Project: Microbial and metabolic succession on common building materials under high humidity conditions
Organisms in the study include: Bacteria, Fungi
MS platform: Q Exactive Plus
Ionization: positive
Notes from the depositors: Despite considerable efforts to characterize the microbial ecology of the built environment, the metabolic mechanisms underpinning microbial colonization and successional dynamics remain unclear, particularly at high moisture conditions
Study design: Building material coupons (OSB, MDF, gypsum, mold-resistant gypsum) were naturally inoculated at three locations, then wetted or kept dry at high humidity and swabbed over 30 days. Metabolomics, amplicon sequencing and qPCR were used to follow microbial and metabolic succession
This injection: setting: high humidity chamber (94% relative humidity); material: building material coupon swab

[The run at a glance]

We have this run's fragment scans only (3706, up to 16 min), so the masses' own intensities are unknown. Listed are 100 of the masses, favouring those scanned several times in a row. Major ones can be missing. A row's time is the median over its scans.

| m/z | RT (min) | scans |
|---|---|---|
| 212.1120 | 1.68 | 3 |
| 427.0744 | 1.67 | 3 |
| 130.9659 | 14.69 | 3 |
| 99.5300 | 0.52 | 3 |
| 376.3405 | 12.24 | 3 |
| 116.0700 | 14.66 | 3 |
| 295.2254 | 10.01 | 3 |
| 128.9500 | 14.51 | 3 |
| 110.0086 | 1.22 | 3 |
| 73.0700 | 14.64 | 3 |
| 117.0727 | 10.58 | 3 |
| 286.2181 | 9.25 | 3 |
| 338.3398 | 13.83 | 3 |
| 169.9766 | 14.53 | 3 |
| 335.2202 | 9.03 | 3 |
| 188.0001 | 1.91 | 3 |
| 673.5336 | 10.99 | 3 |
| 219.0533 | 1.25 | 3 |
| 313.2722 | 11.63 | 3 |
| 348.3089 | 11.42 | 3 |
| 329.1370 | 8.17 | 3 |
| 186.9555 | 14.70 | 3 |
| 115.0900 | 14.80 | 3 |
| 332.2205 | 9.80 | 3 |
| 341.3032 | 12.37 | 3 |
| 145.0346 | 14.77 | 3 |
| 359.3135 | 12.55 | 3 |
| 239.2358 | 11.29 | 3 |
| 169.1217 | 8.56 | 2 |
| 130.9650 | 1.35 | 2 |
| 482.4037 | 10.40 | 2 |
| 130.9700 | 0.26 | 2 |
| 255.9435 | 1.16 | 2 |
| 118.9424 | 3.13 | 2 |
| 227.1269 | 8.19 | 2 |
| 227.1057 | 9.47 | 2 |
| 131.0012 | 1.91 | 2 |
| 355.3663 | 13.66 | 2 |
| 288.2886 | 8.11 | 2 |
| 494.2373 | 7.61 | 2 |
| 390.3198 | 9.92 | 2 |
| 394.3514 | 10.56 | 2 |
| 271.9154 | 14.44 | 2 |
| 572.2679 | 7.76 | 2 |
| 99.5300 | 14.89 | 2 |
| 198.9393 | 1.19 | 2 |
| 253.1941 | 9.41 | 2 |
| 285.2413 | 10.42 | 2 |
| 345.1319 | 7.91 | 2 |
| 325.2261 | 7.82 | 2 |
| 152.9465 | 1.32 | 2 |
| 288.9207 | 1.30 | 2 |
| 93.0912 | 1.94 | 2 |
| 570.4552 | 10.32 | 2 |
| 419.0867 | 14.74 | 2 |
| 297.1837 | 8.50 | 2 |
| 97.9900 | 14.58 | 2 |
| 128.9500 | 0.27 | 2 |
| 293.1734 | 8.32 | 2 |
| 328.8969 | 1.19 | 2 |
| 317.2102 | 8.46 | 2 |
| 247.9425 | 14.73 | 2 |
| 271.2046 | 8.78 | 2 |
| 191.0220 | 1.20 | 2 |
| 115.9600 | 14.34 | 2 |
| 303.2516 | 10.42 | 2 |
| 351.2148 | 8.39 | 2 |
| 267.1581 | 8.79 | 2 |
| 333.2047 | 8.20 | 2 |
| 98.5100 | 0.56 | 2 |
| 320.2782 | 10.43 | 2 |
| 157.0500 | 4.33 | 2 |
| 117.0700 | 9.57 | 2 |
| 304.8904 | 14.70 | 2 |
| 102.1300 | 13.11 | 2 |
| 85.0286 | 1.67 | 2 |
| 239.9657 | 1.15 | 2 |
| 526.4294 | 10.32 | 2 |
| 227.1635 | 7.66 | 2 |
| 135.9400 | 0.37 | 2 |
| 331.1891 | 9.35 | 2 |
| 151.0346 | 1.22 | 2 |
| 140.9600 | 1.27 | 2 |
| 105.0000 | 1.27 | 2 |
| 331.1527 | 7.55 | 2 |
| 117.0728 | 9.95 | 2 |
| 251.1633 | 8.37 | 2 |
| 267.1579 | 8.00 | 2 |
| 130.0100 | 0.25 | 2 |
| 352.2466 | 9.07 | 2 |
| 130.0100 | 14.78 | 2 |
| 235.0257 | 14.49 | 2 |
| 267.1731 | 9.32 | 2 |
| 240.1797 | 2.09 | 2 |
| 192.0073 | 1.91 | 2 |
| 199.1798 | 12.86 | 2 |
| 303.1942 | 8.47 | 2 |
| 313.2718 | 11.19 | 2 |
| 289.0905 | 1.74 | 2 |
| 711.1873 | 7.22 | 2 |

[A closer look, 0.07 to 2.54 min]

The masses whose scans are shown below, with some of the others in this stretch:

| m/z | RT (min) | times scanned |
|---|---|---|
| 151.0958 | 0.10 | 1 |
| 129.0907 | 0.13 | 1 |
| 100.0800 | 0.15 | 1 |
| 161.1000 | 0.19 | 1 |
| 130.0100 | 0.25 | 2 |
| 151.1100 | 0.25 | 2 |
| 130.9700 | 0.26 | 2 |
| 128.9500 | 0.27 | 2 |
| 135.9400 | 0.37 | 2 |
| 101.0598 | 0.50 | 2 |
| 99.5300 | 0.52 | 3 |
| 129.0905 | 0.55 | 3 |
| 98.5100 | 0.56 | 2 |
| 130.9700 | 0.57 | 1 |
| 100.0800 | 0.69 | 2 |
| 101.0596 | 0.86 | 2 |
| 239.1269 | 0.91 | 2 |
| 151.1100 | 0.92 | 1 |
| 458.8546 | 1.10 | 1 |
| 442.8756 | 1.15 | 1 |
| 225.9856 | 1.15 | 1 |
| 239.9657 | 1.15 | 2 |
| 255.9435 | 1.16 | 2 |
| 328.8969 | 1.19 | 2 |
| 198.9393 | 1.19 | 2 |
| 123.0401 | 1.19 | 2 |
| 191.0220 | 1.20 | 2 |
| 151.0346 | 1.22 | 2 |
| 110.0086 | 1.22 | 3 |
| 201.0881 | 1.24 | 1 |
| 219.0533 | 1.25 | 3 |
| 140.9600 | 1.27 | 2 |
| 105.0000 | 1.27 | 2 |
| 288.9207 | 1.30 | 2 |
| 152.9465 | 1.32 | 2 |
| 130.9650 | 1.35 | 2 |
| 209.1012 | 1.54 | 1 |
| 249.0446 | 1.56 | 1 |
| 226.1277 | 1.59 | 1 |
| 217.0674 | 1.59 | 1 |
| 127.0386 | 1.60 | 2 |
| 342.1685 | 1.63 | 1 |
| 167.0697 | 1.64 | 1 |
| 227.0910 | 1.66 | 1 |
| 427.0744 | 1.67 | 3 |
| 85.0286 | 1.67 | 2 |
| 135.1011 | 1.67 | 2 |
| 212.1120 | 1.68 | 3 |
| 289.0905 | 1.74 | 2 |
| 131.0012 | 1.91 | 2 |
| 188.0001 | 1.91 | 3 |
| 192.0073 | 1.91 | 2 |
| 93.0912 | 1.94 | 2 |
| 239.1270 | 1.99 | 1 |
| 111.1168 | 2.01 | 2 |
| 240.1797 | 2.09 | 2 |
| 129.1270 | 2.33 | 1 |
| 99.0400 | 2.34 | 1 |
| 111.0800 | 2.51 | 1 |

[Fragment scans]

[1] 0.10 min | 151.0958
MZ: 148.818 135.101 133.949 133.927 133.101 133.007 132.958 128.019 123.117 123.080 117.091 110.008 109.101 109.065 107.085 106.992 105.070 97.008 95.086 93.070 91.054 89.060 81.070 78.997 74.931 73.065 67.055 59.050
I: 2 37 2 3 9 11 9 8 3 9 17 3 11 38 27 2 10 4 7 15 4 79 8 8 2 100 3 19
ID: Ion C6H15O4+, likely [M+H]+ of C6H14O4; structure open. Confidence 0.97. Class: Organooxygen compounds.
Candidates for C6H14O4 [M+H]+, with the chance of each: Triethylene glycol, OCCOCCOCCO, p=0.21; 1-ethoxy-2-(2-hydroperoxyethoxy)ethane, CCOCCOCCOO, p=0.13; something else, p=0.66
Peak formulas, by exact mass: m/z 59.050 C3H7O+ (loss of C3H8O3); m/z 73.065 C4H9O+ (loss of C2H6O3); m/z 89.060 C4H9O2+ (loss of C2H6O2)

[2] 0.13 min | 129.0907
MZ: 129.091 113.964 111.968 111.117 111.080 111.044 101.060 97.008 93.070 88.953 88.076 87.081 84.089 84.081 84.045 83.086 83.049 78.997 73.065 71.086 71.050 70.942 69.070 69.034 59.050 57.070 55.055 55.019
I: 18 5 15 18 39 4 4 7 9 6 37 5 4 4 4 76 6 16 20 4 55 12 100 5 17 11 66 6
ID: Ion C7H13O2+, likely [M+H]+ of C7H12O2; structure open. Confidence 0.92.
Peak formulas, by exact mass: m/z 55.019 C3H3O+ (loss of C4H10O); m/z 55.055 C4H7+ (loss of C3H6O2); m/z 57.070 C4H9+ (loss of C3H4O2); m/z 59.050 C3H7O+ (loss of C4H6O); m/z 69.034 C4H5O+ (loss of C3H8O); m/z 69.070 C5H9+ (loss of C2H4O2); m/z 71.050 C4H7O+ (loss of C3H6O); m/z 73.065 C4H9O+ (loss of C3H4O); m/z 83.049 C5H7O+ (loss of C2H6O); m/z 83.086 C6H11+ (loss of CH2O2); m/z 87.081 C5H11O+ (loss of C2H2O); m/z 93.070 C7H9+ (loss of 2 H2O); m/z 101.060 C5H9O2+ (loss of C2H4); m/z 111.080 C7H11O+ (loss of H2O); m/z 129.091 C7H13O2+ (precursor)

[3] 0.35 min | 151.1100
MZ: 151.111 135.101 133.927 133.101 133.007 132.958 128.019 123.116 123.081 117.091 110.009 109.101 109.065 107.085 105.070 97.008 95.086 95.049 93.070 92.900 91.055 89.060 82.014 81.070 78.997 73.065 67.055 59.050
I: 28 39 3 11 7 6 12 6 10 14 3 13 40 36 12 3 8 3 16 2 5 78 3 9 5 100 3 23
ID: Ion formula C10H15O+; adduct and structure open. Confidence 0.92.
Peak formulas, by exact mass: m/z 59.050 C3H7O+ (loss of C7H8); m/z 73.065 C4H9O+ (loss of C6H6); m/z 81.070 C6H9+ (loss of C4H6O); m/z 91.055 C7H7+ (loss of C3H8O); m/z 93.070 C7H9+ (loss of C3H6O); m/z 95.086 C7H11+ (loss of C3H4O); m/z 105.070 C8H9+ (loss of C2H6O); m/z 107.085 C8H11+ (loss of C2H4O); m/z 109.065 C7H9O+ (loss of C3H6); m/z 109.101 C8H13+ (loss of C2H2O); m/z 123.081 C8H11O+ (loss of C2H4); m/z 123.116 C9H15+ (loss of CO); m/z 133.101 C10H13+ (loss of H2O); m/z 151.111 C10H15O+ (precursor)

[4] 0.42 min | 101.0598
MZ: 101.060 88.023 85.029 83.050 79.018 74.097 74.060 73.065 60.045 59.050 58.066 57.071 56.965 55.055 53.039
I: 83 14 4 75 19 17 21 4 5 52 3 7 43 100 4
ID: Ion C5H9O2+, likely [M+H]+ of C5H8O2; structure open. Confidence 0.99.
Candidates for C5H8O2 [M+H]+, with the chance of each: Acetylacetone, CC(=O)CC(C)=O, p=0.35; 4-Oxopentanal, CC(=O)CCC=O, p=0.10; Glutaraldehyde, O=CCCCC=O, p=0.09; something else, p=0.46
Peak formulas, by exact mass: m/z 55.055 C4H7+ (loss of CH2O2); m/z 57.071 C4H9+ (loss of CO2); m/z 59.050 C3H7O+ (loss of C2H2O); m/z 83.050 C5H7O+ (loss of H2O); m/z 85.029 C4H5O2+ (loss of CH4); m/z 101.060 C5H9O2+ (precursor)

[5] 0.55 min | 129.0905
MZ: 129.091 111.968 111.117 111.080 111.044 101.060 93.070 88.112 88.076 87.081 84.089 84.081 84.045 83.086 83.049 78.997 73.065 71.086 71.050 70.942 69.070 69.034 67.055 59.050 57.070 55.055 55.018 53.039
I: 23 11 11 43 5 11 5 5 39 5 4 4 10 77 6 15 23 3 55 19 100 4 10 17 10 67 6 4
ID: Ion C7H13O2+, likely [M+H]+ of C7H12O2; structure open. Confidence 0.92.
Peak formulas, by exact mass: m/z 55.018 C3H3O+ (loss of C4H10O); m/z 55.055 C4H7+ (loss of C3H6O2); m/z 57.070 C4H9+ (loss of C3H4O2); m/z 59.050 C3H7O+ (loss of C4H6O); m/z 67.055 C5H7+ (loss of C2H6O2); m/z 69.070 C5H9+ (loss of C2H4O2); m/z 71.050 C4H7O+ (loss of C3H6O); m/z 73.065 C4H9O+ (loss of C3H4O); m/z 83.049 C5H7O+ (loss of C2H6O); m/z 83.086 C6H11+ (loss of CH2O2); m/z 87.081 C5H11O+ (loss of C2H2O); m/z 93.070 C7H9+ (loss of 2 H2O); m/z 101.060 C5H9O2+ (loss of C2H4); m/z 111.080 C7H11O+ (loss of H2O); m/z 129.091 C7H13O2+ (precursor)

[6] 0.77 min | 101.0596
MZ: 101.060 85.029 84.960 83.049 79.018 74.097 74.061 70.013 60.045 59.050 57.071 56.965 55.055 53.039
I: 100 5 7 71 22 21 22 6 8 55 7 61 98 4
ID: Ion formula C5H9O2+; adduct and structure open. May be an in-source fragment. Confidence 1.00.
Peak formulas, by exact mass: m/z 55.055 C4H7+ (loss of CH2O2); m/z 57.071 C4H9+ (loss of CO2); m/z 59.050 C3H7O+ (loss of C2H2O); m/z 83.049 C5H7O+ (loss of H2O); m/z 85.029 C4H5O2+ (loss of CH4); m/z 101.060 C5H9O2+ (precursor)

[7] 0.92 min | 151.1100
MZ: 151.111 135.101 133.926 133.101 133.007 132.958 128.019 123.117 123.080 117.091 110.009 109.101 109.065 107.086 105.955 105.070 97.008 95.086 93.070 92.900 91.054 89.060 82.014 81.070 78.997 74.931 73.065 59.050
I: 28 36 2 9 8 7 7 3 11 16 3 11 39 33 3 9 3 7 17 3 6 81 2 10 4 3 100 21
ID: Ion formula C10H15O+; adduct and structure open. Confidence 0.92.
Peak formulas, by exact mass: m/z 59.050 C3H7O+ (loss of C7H8); m/z 73.065 C4H9O+ (loss of C6H6); m/z 81.070 C6H9+ (loss of C4H6O); m/z 91.054 C7H7+ (loss of C3H8O); m/z 93.070 C7H9+ (loss of C3H6O); m/z 95.086 C7H11+ (loss of C3H4O); m/z 105.070 C8H9+ (loss of C2H6O); m/z 107.086 C8H11+ (loss of C2H4O); m/z 109.065 C7H9O+ (loss of C3H6); m/z 109.101 C8H13+ (loss of C2H2O); m/z 123.080 C8H11O+ (loss of C2H4); m/z 133.101 C10H13+ (loss of H2O); m/z 151.111 C10H15O+ (precursor)

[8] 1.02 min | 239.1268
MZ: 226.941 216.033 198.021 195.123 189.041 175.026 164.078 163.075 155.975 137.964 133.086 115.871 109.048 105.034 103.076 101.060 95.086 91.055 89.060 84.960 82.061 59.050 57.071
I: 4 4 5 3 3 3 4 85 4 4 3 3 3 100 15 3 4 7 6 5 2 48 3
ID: Ion C13H19O4+, likely [M+H]+ of C13H18O4; structure open. Confidence 0.97.
Candidates for C13H18O4 [M+H]+, with the chance of each: 2-[2-(2-methoxyethoxy)ethoxy]-1-phenylethanone, COCCOCCOCC(=O)c1ccccc1, p=0.14; 1-(2-hydroxypropoxy)propan-2-yl benzoate, CC(O)COCC(C)OC(=O)c1ccccc1, p=0.09; something else, p=0.77
Peak formulas, by exact mass: m/z 59.050 C3H7O+; m/z 89.060 C4H9O2+; m/z 91.055 C7H7+; m/z 95.086 C7H11+; m/z 103.076 C5H11O2+; m/z 105.034 C7H5O+; m/z 163.075 C10H11O2+ (loss of C3H8O2)

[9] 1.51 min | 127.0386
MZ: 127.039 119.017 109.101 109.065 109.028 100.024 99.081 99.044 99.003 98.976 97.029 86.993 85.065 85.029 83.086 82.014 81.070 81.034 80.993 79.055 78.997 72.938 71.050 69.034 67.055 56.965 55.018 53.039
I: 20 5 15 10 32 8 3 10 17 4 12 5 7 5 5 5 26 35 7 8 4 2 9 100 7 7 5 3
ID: Ion formula C6H7O3+; adduct and structure open. May be an in-source fragment. Confidence 0.99.
Peak formulas, by exact mass: m/z 55.018 C3H3O+ (loss of C3H4O2); m/z 69.034 C4H5O+ (loss of C2H2O2); m/z 71.050 C4H7O+ (loss of C2O2); m/z 81.034 C5H5O+ (loss of CH2O2); m/z 85.029 C4H5O2+ (loss of C2H2O); m/z 97.029 C5H5O2+ (loss of CH2O); m/z 99.044 C5H7O2+ (loss of CO); m/z 109.028 C6H5O2+ (loss of H2O); m/z 127.039 C6H7O3+ (precursor)

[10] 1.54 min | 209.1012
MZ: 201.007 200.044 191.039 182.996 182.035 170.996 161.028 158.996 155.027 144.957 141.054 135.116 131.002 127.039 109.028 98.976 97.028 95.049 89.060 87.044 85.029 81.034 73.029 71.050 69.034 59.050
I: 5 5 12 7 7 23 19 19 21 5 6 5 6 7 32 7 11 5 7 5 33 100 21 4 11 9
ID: Ion C8H17O6+, likely [M+H]+ of C8H16O6; structure open. Confidence 1.00.
Peak formulas, by exact mass: m/z 59.050 C3H7O+; m/z 69.034 C4H5O+; m/z 71.050 C4H7O+; m/z 73.029 C3H5O2+; m/z 81.034 C5H5O+; m/z 85.029 C4H5O2+; m/z 87.044 C4H7O2+; m/z 89.060 C4H9O2+; m/z 95.049 C6H7O+; m/z 97.028 C5H5O2+; m/z 109.028 C6H5O2+; m/z 127.039 C6H7O3+; m/z 141.054 C7H9O3+

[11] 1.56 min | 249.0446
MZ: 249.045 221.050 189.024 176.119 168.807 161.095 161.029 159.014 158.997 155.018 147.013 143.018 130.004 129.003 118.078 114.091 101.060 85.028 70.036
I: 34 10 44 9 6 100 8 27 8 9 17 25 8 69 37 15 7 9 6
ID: Losses from the precursor: C2H4O2 to 189.024. By mass alone: 101.060 C5H9O2+.

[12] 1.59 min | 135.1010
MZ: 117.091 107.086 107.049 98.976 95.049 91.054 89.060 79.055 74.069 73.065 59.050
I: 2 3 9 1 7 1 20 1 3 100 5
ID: Ion formula C6H15O3+; adduct and structure open. Confidence 1.00. Class: Organooxygen compounds.
Peak formulas, by exact mass: m/z 59.050 C3H7O+ (loss of C3H8O2); m/z 73.065 C4H9O+ (loss of C2H6O2); m/z 89.060 C4H9O2+ (loss of C2H6O)

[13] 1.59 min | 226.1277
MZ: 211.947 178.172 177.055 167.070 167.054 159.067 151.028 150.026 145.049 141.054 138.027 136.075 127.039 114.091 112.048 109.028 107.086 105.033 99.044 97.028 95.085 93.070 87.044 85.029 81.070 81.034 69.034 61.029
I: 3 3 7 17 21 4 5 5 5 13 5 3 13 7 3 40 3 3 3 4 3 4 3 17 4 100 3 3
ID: Ion C8H20NO6+, likely [M+NH4]+ of C8H16O6; structure open. Confidence 0.98. Class: Organooxygen compounds.
Peak formulas, by exact mass: m/z 81.034 C5H5O+; m/z 85.029 C4H5O2+; m/z 97.028 C5H5O2+; m/z 109.028 C6H5O2+; m/z 127.039 C6H7O3+; m/z 141.054 C7H9O3+; m/z 145.049 C6H9O4+; m/z 167.054 C5H11O6+ (loss of C3H9N)

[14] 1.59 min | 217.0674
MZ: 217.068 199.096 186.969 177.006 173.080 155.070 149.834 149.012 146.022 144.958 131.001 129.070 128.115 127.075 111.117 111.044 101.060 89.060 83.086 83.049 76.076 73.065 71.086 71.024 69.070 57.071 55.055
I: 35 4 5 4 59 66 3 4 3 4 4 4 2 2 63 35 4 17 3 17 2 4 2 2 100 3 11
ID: Ion C7H14NaO6+, likely [M+Na]+ of C7H14O6; structure open.

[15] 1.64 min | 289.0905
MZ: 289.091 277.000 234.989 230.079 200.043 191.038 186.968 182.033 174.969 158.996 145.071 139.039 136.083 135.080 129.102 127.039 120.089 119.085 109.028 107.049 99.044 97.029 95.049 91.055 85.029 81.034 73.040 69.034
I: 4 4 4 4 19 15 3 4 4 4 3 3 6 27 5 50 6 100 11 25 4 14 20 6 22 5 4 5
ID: Ion formula C12H17O8+; adduct and structure open. Confidence 0.99.
Peak formulas, by exact mass: m/z 69.034 C4H5O+; m/z 81.034 C5H5O+; m/z 85.029 C4H5O2+; m/z 91.055 C7H7+; m/z 95.049 C6H7O+; m/z 97.029 C5H5O2+; m/z 99.044 C5H7O2+; m/z 107.049 C7H7O+; m/z 109.028 C6H5O2+; m/z 119.085 C9H11+; m/z 127.039 C6H7O3+; m/z 135.080 C9H11O+; m/z 289.091 C12H17O8+ (precursor)

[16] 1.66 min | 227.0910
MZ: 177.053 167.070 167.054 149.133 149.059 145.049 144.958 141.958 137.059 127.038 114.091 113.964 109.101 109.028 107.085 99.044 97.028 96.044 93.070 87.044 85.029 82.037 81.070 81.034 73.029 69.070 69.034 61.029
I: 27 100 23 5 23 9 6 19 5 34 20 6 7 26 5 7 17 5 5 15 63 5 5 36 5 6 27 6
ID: Ion C11H15O5+, likely [M+H]+ of C11H14O5; structure open. Confidence 0.91.
Peak formulas, by exact mass: m/z 61.029 C2H5O2+; m/z 69.034 C4H5O+; m/z 69.070 C5H9+; m/z 73.029 C3H5O2+; m/z 81.034 C5H5O+; m/z 81.070 C6H9+; m/z 85.029 C4H5O2+; m/z 87.044 C4H7O2+; m/z 93.070 C7H9+; m/z 97.028 C5H5O2+; m/z 99.044 C5H7O2+; m/z 107.085 C8H11+; m/z 109.028 C6H5O2+; m/z 109.101 C8H13+; m/z 127.038 C6H7O3+; m/z 137.059 C8H9O2+ (loss of C3H6O3); m/z 145.049 C6H9O4+ (loss of C5H6O); m/z 149.059 C9H9O2+ (loss of C2H6O3); m/z 167.070 C9H11O3+ (loss of C2H4O2); m/z 177.053 C10H9O3+

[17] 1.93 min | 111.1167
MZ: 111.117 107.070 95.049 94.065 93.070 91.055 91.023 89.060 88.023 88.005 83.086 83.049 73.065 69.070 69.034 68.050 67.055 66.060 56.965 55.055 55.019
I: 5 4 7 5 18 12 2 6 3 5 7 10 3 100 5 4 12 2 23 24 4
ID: Ion formula C8H15+; adduct and structure open. Confidence 1.00.
Peak formulas, by exact mass: m/z 55.055 C4H7+ (loss of C4H8); m/z 67.055 C5H7+ (loss of C3H8); m/z 69.070 C5H9+ (loss of C3H6); m/z 83.086 C6H11+ (loss of C2H4); m/z 111.117 C8H15+ (precursor)

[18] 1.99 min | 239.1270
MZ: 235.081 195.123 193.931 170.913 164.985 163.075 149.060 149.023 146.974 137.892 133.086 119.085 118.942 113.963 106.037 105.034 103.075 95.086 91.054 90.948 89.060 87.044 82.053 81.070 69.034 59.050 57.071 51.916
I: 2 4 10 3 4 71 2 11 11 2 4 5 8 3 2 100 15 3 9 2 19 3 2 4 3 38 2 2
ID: Ion C13H19O4+, likely [M+H]+ of C13H18O4; structure open. Confidence 0.96.
Candidates for C13H18O4 [M+H]+, with the chance of each: 2-[2-(2-methoxyethoxy)ethoxy]-1-phenylethanone, COCCOCCOCC(=O)c1ccccc1, p=0.14; 1-(2-hydroxypropoxy)propan-2-yl benzoate, CC(O)COCC(C)OC(=O)c1ccccc1, p=0.09; something else, p=0.77
Peak formulas, by exact mass: m/z 59.050 C3H7O+; m/z 89.060 C4H9O2+; m/z 91.054 C7H7+; m/z 103.075 C5H11O2+; m/z 105.034 C7H5O+; m/z 119.085 C9H11+; m/z 163.075 C10H11O2+ (loss of C3H8O2)

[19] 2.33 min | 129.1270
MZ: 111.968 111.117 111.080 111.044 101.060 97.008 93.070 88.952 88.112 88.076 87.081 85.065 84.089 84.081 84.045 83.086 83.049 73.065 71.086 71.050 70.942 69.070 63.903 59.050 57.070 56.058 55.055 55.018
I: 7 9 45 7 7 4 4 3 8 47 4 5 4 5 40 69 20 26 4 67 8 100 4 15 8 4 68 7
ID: Ion C8H17O+, likely [M+H]+ of C8H16O; structure open. Confidence 0.94.
Candidates for C8H16O [M+H]+, with the chance of each: 1-Octen-3-ol, C=CC(O)CCCCC, p=0.10; 3,4-dimethylhexanal, CCC(C)C(C)CC=O, p=0.03; something else, p=0.87
Peak formulas, by exact mass: m/z 55.055 C4H7+ (loss of C4H10O); m/z 57.070 C4H9+ (loss of C4H8O); m/z 59.050 C3H7O+ (loss of C5H10); m/z 69.070 C5H9+ (loss of C3H8O); m/z 71.050 C4H7O+ (loss of C4H10); m/z 73.065 C4H9O+ (loss of C4H8); m/z 83.086 C6H11+ (loss of C2H6O); m/z 85.065 C5H9O+ (loss of C3H8); m/z 87.081 C5H11O+ (loss of C3H6); m/z 111.117 C8H15+ (loss of H2O)

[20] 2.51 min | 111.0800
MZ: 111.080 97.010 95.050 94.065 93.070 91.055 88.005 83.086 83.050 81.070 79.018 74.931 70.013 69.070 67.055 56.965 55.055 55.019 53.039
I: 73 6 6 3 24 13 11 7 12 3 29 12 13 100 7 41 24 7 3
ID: Ion formula C7H11O+; adduct and structure open. Confidence 0.99.
Peak formulas, by exact mass: m/z 55.019 C3H3O+ (loss of C4H8); m/z 55.055 C4H7+ (loss of C3H4O); m/z 67.055 C5H7+ (loss of C2H4O); m/z 69.070 C5H9+ (loss of C2H2O); m/z 83.050 C5H7O+ (loss of C2H4); m/z 83.086 C6H11+ (loss of CO); m/z 93.070 C7H9+ (loss of H2O); m/z 95.050 C6H7O+ (loss of CH4); m/z 111.080 C7H11O+ (precursor)

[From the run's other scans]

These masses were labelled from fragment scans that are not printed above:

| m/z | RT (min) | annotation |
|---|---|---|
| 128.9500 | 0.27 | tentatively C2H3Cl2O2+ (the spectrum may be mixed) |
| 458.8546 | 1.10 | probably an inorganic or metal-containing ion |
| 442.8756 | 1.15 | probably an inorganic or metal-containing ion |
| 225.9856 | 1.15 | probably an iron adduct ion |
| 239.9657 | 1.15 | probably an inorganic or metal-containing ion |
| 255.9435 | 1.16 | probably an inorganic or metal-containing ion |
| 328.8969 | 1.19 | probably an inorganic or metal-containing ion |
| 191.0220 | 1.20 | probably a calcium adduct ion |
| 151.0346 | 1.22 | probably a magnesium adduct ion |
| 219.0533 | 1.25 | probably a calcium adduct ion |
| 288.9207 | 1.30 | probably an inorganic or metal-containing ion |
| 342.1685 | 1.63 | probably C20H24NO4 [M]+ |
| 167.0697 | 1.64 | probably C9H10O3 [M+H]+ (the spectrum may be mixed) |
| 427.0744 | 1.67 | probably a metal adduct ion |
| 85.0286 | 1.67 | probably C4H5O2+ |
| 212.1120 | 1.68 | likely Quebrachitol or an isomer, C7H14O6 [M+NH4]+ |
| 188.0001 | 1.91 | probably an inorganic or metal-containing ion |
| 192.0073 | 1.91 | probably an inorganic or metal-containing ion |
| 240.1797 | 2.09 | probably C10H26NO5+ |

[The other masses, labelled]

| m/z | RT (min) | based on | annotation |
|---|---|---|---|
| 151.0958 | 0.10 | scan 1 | probably C6H14O4 [M+H]+ |
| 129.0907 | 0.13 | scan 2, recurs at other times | probably C7H12O2 [M+H]+ (perhaps background, or a peak's tail) |
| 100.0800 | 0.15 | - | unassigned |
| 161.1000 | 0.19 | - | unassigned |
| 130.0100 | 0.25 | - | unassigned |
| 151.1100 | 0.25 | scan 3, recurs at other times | C10H15O+ (perhaps background, or a peak's tail) |
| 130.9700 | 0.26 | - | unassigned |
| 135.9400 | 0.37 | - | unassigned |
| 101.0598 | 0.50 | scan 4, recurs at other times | probably C5H8O2 [M+H]+ (perhaps background, or a peak's tail) |
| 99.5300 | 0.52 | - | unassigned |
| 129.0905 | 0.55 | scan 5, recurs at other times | probably C7H12O2 [M+H]+ (perhaps background, or a peak's tail) |
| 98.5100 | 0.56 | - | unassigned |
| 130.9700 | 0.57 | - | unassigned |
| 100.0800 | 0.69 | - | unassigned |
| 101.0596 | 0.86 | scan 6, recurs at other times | C5H9O2+ (perhaps background, or a peak's tail) |
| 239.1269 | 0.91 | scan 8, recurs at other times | probably C13H18O4 [M+H]+ (perhaps background, or a peak's tail) |
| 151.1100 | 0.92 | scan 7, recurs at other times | C10H15O+ (perhaps background, or a peak's tail) |
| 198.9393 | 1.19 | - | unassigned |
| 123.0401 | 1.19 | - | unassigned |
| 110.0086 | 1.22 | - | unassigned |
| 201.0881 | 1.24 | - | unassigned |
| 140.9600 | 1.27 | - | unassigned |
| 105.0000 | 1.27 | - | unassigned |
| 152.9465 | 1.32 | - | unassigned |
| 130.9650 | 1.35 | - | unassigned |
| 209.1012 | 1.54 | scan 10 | probably C8H16O6 [M+H]+ |
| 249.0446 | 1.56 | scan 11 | unassigned |
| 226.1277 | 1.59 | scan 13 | probably C8H16O6 [M+NH4]+ |
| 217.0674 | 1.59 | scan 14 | probably C7H14O6 [M+Na]+ |
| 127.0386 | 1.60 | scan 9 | C6H7O3+ |
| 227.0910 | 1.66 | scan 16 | probably C11H14O5 [M+H]+ |
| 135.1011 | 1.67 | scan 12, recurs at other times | C6H15O3+ (perhaps background, or a peak's tail) |
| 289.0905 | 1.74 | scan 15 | C12H17O8+ |
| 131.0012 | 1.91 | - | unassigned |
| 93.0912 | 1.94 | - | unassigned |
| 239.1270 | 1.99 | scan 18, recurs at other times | probably C13H18O4 [M+H]+ (perhaps background, or a peak's tail) |
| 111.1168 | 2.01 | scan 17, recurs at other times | C8H15+ (perhaps background, or a peak's tail) |
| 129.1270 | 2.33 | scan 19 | probably C8H16O [M+H]+ |
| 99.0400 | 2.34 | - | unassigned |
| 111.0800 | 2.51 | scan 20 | C7H11O+ |